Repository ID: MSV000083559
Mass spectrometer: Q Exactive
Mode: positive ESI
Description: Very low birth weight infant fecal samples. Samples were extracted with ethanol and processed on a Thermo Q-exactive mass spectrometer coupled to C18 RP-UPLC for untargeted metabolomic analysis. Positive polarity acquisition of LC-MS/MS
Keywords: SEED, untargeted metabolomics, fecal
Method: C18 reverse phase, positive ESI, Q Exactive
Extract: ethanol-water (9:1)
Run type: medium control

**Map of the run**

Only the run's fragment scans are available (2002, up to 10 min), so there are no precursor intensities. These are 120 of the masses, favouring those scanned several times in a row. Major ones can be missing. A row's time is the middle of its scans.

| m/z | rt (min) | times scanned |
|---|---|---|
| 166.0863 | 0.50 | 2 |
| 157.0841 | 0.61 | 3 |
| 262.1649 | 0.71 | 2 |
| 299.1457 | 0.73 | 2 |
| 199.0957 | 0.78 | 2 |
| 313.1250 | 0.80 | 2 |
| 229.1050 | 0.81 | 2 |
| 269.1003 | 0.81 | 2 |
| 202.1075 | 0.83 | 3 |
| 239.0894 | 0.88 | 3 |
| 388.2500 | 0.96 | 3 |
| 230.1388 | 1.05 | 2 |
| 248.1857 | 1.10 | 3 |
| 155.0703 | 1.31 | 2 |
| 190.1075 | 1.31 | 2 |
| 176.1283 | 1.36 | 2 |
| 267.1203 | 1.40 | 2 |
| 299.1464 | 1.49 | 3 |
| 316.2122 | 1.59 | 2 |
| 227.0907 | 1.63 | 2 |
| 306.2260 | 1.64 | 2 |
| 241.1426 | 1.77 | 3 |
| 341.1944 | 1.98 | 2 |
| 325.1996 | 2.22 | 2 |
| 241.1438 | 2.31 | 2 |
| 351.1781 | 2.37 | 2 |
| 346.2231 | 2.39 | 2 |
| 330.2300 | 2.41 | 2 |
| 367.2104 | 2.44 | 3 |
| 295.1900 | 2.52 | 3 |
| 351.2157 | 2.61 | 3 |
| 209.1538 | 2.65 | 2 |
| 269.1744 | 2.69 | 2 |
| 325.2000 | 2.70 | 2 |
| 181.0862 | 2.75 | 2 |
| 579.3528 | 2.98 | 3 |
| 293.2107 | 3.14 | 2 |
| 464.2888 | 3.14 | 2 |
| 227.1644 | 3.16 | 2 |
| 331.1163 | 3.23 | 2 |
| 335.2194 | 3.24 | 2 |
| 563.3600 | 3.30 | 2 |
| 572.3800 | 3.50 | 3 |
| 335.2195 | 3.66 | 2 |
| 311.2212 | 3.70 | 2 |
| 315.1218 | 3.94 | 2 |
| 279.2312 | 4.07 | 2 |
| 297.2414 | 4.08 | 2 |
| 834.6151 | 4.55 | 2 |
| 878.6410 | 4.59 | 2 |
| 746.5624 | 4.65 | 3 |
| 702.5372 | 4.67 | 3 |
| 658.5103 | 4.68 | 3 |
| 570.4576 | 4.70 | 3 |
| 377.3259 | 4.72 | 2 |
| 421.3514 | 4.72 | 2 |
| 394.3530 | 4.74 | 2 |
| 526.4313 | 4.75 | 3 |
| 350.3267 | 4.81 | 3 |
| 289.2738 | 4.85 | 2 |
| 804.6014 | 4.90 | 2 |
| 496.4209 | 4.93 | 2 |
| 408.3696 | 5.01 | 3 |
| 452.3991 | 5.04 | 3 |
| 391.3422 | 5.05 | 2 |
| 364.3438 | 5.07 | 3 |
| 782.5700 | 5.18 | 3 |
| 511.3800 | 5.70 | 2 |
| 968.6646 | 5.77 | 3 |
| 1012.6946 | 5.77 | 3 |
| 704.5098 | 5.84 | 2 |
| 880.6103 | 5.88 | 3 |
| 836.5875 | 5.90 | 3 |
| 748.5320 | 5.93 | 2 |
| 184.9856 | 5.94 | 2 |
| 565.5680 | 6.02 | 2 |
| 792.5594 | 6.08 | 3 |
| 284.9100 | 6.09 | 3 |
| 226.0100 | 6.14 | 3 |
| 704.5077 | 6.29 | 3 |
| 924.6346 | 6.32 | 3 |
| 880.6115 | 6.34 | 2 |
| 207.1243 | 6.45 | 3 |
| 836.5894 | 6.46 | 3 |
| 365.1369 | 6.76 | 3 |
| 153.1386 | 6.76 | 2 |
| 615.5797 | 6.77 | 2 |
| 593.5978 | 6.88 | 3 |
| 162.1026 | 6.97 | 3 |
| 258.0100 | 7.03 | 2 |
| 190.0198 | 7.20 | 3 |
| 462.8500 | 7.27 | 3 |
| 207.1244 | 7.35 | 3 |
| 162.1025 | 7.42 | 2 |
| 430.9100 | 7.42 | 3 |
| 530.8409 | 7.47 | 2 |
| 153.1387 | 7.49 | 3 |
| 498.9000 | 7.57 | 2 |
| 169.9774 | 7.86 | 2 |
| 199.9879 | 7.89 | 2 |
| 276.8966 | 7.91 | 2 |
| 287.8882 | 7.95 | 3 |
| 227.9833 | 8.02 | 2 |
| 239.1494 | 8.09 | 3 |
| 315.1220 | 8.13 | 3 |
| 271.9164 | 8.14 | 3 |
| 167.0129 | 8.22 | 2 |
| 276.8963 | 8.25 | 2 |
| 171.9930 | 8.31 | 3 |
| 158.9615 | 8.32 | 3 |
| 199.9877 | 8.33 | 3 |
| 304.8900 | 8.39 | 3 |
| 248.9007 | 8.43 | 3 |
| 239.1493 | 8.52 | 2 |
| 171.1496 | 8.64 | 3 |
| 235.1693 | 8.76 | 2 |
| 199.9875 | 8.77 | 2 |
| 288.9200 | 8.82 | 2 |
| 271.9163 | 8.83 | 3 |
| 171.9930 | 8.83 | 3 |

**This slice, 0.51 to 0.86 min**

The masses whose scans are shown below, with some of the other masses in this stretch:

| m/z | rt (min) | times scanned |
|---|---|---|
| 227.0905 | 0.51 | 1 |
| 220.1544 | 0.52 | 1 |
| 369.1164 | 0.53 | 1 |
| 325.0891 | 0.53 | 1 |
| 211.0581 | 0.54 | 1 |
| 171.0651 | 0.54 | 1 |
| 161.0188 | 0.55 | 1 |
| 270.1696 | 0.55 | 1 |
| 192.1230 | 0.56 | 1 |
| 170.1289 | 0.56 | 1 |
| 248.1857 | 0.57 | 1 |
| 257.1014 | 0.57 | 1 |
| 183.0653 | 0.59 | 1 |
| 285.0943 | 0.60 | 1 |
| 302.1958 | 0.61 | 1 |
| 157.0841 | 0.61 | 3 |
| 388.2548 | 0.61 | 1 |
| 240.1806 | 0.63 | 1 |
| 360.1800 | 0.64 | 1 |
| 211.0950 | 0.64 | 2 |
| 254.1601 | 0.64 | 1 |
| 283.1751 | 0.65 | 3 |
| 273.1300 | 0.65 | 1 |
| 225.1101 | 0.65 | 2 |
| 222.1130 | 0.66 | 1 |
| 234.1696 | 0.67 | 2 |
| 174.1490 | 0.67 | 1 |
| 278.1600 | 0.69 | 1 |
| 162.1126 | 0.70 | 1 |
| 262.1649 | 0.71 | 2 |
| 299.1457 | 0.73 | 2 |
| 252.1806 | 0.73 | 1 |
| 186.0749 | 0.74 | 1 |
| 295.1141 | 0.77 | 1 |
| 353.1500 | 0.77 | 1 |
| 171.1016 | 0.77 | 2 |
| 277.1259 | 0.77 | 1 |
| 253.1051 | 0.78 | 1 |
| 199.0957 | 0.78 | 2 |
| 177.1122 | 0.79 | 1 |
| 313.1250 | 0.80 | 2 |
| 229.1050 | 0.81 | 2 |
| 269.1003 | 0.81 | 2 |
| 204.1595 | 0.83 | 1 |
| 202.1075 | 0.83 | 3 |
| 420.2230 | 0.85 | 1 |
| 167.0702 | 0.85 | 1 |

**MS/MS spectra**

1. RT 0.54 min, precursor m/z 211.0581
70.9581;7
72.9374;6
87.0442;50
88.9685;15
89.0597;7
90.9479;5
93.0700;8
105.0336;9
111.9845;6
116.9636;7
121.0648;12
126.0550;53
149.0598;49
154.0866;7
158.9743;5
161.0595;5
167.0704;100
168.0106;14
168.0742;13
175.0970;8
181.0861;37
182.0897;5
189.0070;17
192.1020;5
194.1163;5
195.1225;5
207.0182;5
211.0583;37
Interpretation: Composition C8H12NaO5+; not identified further. This ion alone may not settle the call.

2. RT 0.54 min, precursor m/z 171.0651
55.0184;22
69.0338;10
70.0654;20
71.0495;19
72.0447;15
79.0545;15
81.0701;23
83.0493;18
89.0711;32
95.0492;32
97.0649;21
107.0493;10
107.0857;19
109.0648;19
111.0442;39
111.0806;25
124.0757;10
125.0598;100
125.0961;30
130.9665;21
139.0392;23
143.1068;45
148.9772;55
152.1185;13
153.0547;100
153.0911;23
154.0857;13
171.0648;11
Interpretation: Precursor loses H2O to 153.0547, CH4O to 139.0392, CH2O2 to 125.0598, C2H4O2 to 111.0442. Fragments with one fitting formula: 89.0711 C3H9N2O+, 81.0701 C6H9+, 79.0545 C6H7+, 55.0184 C3H3O+.

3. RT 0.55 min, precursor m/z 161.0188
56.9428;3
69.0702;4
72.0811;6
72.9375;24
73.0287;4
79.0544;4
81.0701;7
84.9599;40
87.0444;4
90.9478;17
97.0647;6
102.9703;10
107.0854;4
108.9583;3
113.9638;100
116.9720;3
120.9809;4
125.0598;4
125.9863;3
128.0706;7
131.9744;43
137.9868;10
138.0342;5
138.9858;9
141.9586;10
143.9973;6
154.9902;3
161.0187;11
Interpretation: No annotation.

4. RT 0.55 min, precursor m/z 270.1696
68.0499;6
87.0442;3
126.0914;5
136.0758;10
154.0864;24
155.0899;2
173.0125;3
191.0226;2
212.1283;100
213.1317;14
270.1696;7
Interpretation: Formula candidates: C14H24NO4+, score 0.65. Assuming C14H24NO4+: fragment formulas: 212.1283 C11H18NO3+, 154.0864 C8H12NO2+, 136.0758 C8H10NO+, 126.0914 C7H12NO+, 68.0499 C4H6N+.

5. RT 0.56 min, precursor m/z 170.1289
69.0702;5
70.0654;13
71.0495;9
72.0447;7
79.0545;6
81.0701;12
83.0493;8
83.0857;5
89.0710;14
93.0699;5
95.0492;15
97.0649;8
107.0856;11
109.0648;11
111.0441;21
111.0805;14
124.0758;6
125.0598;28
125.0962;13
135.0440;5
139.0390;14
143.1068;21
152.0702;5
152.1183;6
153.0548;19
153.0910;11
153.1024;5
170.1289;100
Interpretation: Best ion formula, uncertain: C8H16N3O+. This spectrum alone may not be enough to confirm it.

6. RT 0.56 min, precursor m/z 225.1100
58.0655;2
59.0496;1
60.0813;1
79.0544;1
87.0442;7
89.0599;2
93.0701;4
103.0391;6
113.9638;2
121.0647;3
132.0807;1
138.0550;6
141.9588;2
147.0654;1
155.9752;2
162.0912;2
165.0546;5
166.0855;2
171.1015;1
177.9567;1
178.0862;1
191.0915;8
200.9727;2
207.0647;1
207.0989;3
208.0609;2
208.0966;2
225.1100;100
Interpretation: C10H18NaO4+; most likely C10H18O4 as [M+Na]+. No structure assigned.

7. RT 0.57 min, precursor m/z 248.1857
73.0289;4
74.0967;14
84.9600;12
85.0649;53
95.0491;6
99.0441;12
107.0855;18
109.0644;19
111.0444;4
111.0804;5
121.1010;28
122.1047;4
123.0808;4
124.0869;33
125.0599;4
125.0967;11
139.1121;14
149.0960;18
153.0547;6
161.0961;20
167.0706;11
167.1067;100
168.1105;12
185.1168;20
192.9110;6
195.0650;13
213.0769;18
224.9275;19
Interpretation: C12H26NO4+; most likely C12H22O4 as [M+NH4]+. No structure assigned.
Fragment ions:
- 185.1168 = C10H17O3+
- 167.1067 = C10H15O2+
- 149.0960 = C10H13O+
- 139.1121 = C9H15O+
- 125.0967 = C8H13O+
- 125.0599 = C7H9O2+
- 123.0808 = C8H11O+
- 121.1010 = C9H13+
- 111.0804 = C7H11O+
- 111.0444 = C6H7O2+
- 109.0644 = C7H9O+
- 107.0855 = C8H11+
- 99.0441 = C5H7O2+
- 95.0491 = C6H7O+
- 85.0649 = C5H9O+ (C7H17NO3 lost)
- 73.0289 = C3H5O2+ (C9H21NO2 lost)

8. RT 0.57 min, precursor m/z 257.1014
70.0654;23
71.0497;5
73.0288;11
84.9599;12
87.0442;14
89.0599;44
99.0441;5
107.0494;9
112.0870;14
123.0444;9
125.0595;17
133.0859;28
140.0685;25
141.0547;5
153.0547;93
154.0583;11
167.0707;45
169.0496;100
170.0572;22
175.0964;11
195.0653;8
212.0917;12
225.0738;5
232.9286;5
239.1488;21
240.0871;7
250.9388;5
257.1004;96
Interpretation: Precursor loses C5H8O4 to 125.0595. Fragments with one fitting formula: 89.0599 C4H9O2+, 87.0442 C4H7O2+, 73.0288 C3H5O2+, 71.0497 C4H7O+, 70.0654 C4H8N+. Possible markers: 89.0599 (polyethylene glycol unit), 70.0654 (proline immonium).

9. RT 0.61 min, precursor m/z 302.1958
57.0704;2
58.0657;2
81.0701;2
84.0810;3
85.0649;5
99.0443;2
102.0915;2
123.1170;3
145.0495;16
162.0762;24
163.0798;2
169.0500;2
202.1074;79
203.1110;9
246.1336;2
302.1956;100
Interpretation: [M+H]+ of C15H27NO5, probably CC1(C)CC(O)CC(C)(C)N1CCOC(=O)CCC(=O)O.
Fragment ions:
- 302.1956 = C15H28NO5+ precursor
- 202.1074 = C9H16NO4+ (C6H12O lost)
- 162.0762 = C6H12NO4+ (C9H16O lost)
- 145.0495 = C6H9O4+ (piece *CCOC(=O)CCC(=O)O)
- 123.1170 = C9H15+ (C6H13NO5 lost)
- 85.0649 = C5H9O+
- 84.0810 = C5H10N+ tetrahydropyridinium (piperidine type)
Structure candidates for C15H27NO5 [M+H]+, most likely first:
- CC1(C)CC(O)CC(C)(C)N1CCOC(=O)CCC(=O)O 73%
- not listed 27%

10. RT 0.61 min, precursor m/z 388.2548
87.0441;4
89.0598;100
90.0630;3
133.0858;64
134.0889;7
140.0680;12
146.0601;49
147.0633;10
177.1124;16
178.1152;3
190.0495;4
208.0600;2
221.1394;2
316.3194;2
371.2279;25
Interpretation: Composition C16H38NO9+; not identified further.
Fragment ions:
- 371.2279 = C16H35O9+ (NH3 lost)
- 177.1124 = C8H17O4+
- 133.0858 = C6H13O3+
- 89.0598 = C4H9O2+
- 87.0441 = C4H7O2+

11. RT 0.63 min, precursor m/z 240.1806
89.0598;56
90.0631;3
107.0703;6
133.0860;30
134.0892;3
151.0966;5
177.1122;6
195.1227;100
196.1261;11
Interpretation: [M+NH4]+ of C10H22O5, probably 3,6,9,12-Tetraoxatetradecan-1-ol, CCOCCOCCOCCOCCO.
Fragment ions:
- 195.1227 = C8H19O5+ (C2H7N lost)
- 177.1122 = C8H17O4+
- 151.0966 = C6H15O4+ (piece *OCCOCCOCCO)
- 107.0703 = C4H11O3+ (piece *OCCOCCO)
- 89.0598 = C4H9O2+
Structure candidates for C10H22O5 [M+NH4]+, most likely first:
- 3,6,9,12-Tetraoxatetradecan-1-ol, CCOCCOCCOCCOCCO 73%
- not listed 27%

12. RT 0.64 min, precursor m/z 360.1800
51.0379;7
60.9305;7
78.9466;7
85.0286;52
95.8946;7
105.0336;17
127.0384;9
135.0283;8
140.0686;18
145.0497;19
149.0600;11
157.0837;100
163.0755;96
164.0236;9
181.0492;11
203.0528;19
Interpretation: Composition C20H26NO5+; not identified further. This scan alone may not settle the call.
Fragment ions:
- 181.0492 = C9H9O4+ (C11H17NO lost)
- 163.0755 = C10H11O2+ (C10H15NO3 lost)
- 149.0600 = C9H9O2+
- 145.0497 = C6H9O4+
- 135.0283 = C4H7O5+
- 127.0384 = C6H7O3+
- 105.0336 = C7H5O+
- 85.0286 = C4H5O2+

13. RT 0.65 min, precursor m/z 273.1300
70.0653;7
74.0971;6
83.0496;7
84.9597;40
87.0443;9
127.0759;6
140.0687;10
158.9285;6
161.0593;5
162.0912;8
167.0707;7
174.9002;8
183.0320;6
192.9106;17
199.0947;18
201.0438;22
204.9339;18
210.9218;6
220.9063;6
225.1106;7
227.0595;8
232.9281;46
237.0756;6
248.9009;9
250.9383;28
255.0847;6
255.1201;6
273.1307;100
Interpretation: Precursor loses H2O to 255.1201. Fragments with one fitting formula: 87.0443 C4H7O2+, 83.0496 C5H7O+, 70.0653 C4H8N+. Possible markers: 70.0653 (proline immonium).

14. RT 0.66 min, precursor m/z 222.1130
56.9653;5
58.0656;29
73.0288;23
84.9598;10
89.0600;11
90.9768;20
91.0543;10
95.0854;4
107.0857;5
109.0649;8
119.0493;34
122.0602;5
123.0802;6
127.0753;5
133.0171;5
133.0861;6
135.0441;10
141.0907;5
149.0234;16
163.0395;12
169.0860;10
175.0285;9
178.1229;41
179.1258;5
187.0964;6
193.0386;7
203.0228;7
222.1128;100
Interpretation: Best ion formula, uncertain: C12H16NO3+.
Fragment ions:
- 222.1128 = C12H16NO3+ precursor
- 178.1229 = C11H16NO+ (CO2 lost)
- 169.0860 = C9H13O3+ (C3H3N lost)
- 163.0395 = C9H7O3+ (C3H9N lost)
- 149.0234 = C8H5O3+ (C4H11N lost)
- 141.0907 = C8H13O2+ (C4H3NO lost)
- 135.0441 = C8H7O2+ (C4H9NO lost)
- 127.0753 = C7H11O2+ (C5H5NO lost)
- 123.0802 = C8H11O+ (C4H5NO2 lost)
- 122.0602 = C7H8NO+ (C5H8O2 lost)
- 119.0493 = C8H7O+ (C4H9NO2 lost)
- 109.0649 = C7H9O+ (C5H7NO2 lost)
- 107.0857 = C8H11+ (C4H5NO3 lost)
- 95.0854 = C7H11+ (C5H5NO3 lost)
- 91.0543 = C7H7+ (C5H9NO3 lost)
- 73.0288 = C3H5O2+ (C9H11NO lost)
- 58.0656 = C3H8N+ (C9H8O3 lost)

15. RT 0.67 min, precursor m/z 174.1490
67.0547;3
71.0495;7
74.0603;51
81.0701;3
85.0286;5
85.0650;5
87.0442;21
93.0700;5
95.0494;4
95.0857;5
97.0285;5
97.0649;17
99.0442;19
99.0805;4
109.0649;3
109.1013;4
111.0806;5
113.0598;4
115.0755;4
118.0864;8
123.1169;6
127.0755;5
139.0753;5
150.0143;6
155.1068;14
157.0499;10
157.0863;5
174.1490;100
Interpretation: Tentatively CC1(C)CC(O)CC(C)(C)N1O (C9H19NO2, [M+H]+).
Fragment ions:
- 174.1490 = C9H20NO2+ precursor
- 118.0864 = C5H12NO2+ (C4H8 lost)
- 115.0755 = C6H11O2+ (C3H9N lost)
- 111.0806 = C7H11O+
- 109.1013 = C8H13+
- 99.0805 = C6H11O+ (C3H9NO lost)
- 97.0649 = C6H9O+
- 95.0857 = C7H11+
- 95.0494 = C6H7O+
- 93.0700 = C7H9+
- 87.0442 = C4H7O2+ (C5H13N lost)
- 85.0650 = C5H9O+ (C4H11NO lost)
- 85.0286 = C4H5O2+
- 81.0701 = C6H9+
- 74.0603 = C3H8NO+ (C6H12O lost)
- 71.0495 = C4H7O+ (C5H13NO lost)
- 67.0547 = C5H7+
Structure candidates for C9H19NO2 [M+H]+, most likely first:
- CC1(C)CC(O)CC(C)(C)N1O 55%
- 3,3,7,7-tetramethyloxazepan-5-ol, CC1(C)CC(O)CC(C)(C)ON1 3%
- not listed 42%

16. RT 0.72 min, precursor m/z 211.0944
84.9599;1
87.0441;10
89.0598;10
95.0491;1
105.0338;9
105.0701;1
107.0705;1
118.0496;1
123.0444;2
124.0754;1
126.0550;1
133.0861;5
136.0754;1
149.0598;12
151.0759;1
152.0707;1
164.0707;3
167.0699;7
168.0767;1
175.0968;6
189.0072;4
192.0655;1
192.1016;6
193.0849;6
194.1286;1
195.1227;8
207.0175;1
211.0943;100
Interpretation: Best ion formula, uncertain: C9H16NaO4+. This ion alone may not settle the call.
Fragment ions:
- 211.0943 = C9H16NaO4+ precursor
- 193.0849 = C9H14NaO3+ (H2O lost)
- 175.0968 = C8H15O4+ (CHNa lost)
- 151.0759 = C9H11O2+
- 133.0861 = C6H13O3+ (C3H3NaO lost)
- 123.0444 = C7H7O2+
- 107.0705 = C4H11O3+ (C5H5NaO lost)
- 105.0701 = C8H9+
- 105.0338 = C7H5O+
- 95.0491 = C6H7O+
- 89.0598 = C4H9O2+ (C5H7NaO2 lost)
- 87.0441 = C4H7O2+ (C5H9NaO2 lost)

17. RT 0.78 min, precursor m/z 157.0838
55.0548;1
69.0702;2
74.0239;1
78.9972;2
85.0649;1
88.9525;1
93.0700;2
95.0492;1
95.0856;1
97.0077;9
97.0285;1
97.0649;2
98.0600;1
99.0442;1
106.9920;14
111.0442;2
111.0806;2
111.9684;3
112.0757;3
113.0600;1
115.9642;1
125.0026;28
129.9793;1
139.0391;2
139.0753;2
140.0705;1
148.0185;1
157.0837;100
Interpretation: Best ion formula, uncertain: C6H14NaO3+.

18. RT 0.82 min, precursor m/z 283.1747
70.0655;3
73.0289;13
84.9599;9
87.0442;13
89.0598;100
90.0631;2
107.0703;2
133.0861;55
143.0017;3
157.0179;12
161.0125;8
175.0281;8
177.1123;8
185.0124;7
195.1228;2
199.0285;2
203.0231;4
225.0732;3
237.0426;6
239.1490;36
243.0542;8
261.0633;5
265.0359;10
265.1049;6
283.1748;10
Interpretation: [M+H]+ of C12H26O7, probably Hexaethylene glycol, OCCOCCOCCOCCOCCOCCO. This scan alone may not settle the call.
Fragment ions:
- 283.1748 = C12H27O7+ precursor
- 239.1490 = C10H23O6+ (C2H4O lost)
- 177.1123 = C8H17O4+ (piece *CCOCCOCCOCCO)
- 133.0861 = C6H13O3+ (piece *CCOCCOCCO)
- 89.0598 = C4H9O2+ (piece *CCOCCO)
- 87.0442 = C4H7O2+
- 73.0289 = C3H5O2+
Structure candidates for C12H26O7 [M+H]+, most likely first:
- Hexaethylene glycol, OCCOCCOCCOCCOCCOCCO 83%
- not listed 17%

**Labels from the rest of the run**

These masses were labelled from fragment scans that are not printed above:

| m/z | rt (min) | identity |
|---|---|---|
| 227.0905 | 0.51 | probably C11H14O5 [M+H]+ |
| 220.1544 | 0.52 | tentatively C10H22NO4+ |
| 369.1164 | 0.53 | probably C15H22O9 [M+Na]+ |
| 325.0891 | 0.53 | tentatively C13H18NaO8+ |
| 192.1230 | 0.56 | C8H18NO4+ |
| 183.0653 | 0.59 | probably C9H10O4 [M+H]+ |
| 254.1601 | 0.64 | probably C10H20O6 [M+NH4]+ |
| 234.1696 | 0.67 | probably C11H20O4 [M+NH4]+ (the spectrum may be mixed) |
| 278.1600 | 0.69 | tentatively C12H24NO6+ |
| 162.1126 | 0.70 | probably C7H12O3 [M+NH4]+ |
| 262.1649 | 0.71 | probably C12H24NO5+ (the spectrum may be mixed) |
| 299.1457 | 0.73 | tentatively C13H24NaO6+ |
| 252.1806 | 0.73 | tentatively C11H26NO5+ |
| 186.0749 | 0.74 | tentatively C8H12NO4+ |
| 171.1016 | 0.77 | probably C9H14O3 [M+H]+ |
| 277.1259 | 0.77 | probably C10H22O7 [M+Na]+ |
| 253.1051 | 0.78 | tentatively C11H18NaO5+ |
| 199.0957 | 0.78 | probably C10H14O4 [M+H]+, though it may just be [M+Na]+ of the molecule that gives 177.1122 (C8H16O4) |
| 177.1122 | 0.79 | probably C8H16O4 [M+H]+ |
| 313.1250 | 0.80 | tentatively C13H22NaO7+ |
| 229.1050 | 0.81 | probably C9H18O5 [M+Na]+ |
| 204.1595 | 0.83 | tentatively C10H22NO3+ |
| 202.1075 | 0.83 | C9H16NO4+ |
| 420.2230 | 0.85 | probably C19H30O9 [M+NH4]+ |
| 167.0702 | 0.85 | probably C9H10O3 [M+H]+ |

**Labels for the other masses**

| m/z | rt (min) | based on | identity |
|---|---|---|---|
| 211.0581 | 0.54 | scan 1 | probably C8H12NaO5+ |
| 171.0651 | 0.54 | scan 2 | not assigned |
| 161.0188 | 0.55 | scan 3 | not assigned |
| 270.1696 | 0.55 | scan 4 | not assigned |
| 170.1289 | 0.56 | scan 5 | tentatively C8H16N3O+ |
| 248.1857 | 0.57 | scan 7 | probably C12H22O4 [M+NH4]+ |
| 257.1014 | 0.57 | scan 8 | not assigned |
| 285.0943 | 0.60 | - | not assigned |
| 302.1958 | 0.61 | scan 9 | likely CC1(C)CC(O)CC(C)(C)N1CCOC(=O)CCC(=O)O, C15H27NO5 [M+H]+, usually a lab contaminant |
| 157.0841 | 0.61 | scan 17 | tentatively C6H14NaO3+ |
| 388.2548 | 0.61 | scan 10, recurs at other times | C16H38NO9+ (perhaps background, or a peak's tail) |
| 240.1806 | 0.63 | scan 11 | likely 3,6,9,12-Tetraoxatetradecan-1-ol, C10H22O5 [M+NH4]+, usually a lab contaminant |
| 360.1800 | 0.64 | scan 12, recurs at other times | probably C20H26NO5+ (perhaps background, or a peak's tail) |
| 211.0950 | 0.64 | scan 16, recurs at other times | tentatively C9H16NaO4+ (perhaps background, or a peak's tail) |
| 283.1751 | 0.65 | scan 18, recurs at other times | likely Hexaethylene glycol, C12H26O7 [M+H]+, usually a lab contaminant (perhaps background, or a peak's tail) |
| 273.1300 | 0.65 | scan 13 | not assigned |
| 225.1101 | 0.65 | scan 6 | probably C10H18O4 [M+Na]+ |
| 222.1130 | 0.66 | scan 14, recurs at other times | tentatively C12H16NO3+ (perhaps background, or a peak's tail) |
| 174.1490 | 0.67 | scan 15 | tentatively CC1(C)CC(O)CC(C)(C)N1O, C9H19NO2 [M+H]+ |
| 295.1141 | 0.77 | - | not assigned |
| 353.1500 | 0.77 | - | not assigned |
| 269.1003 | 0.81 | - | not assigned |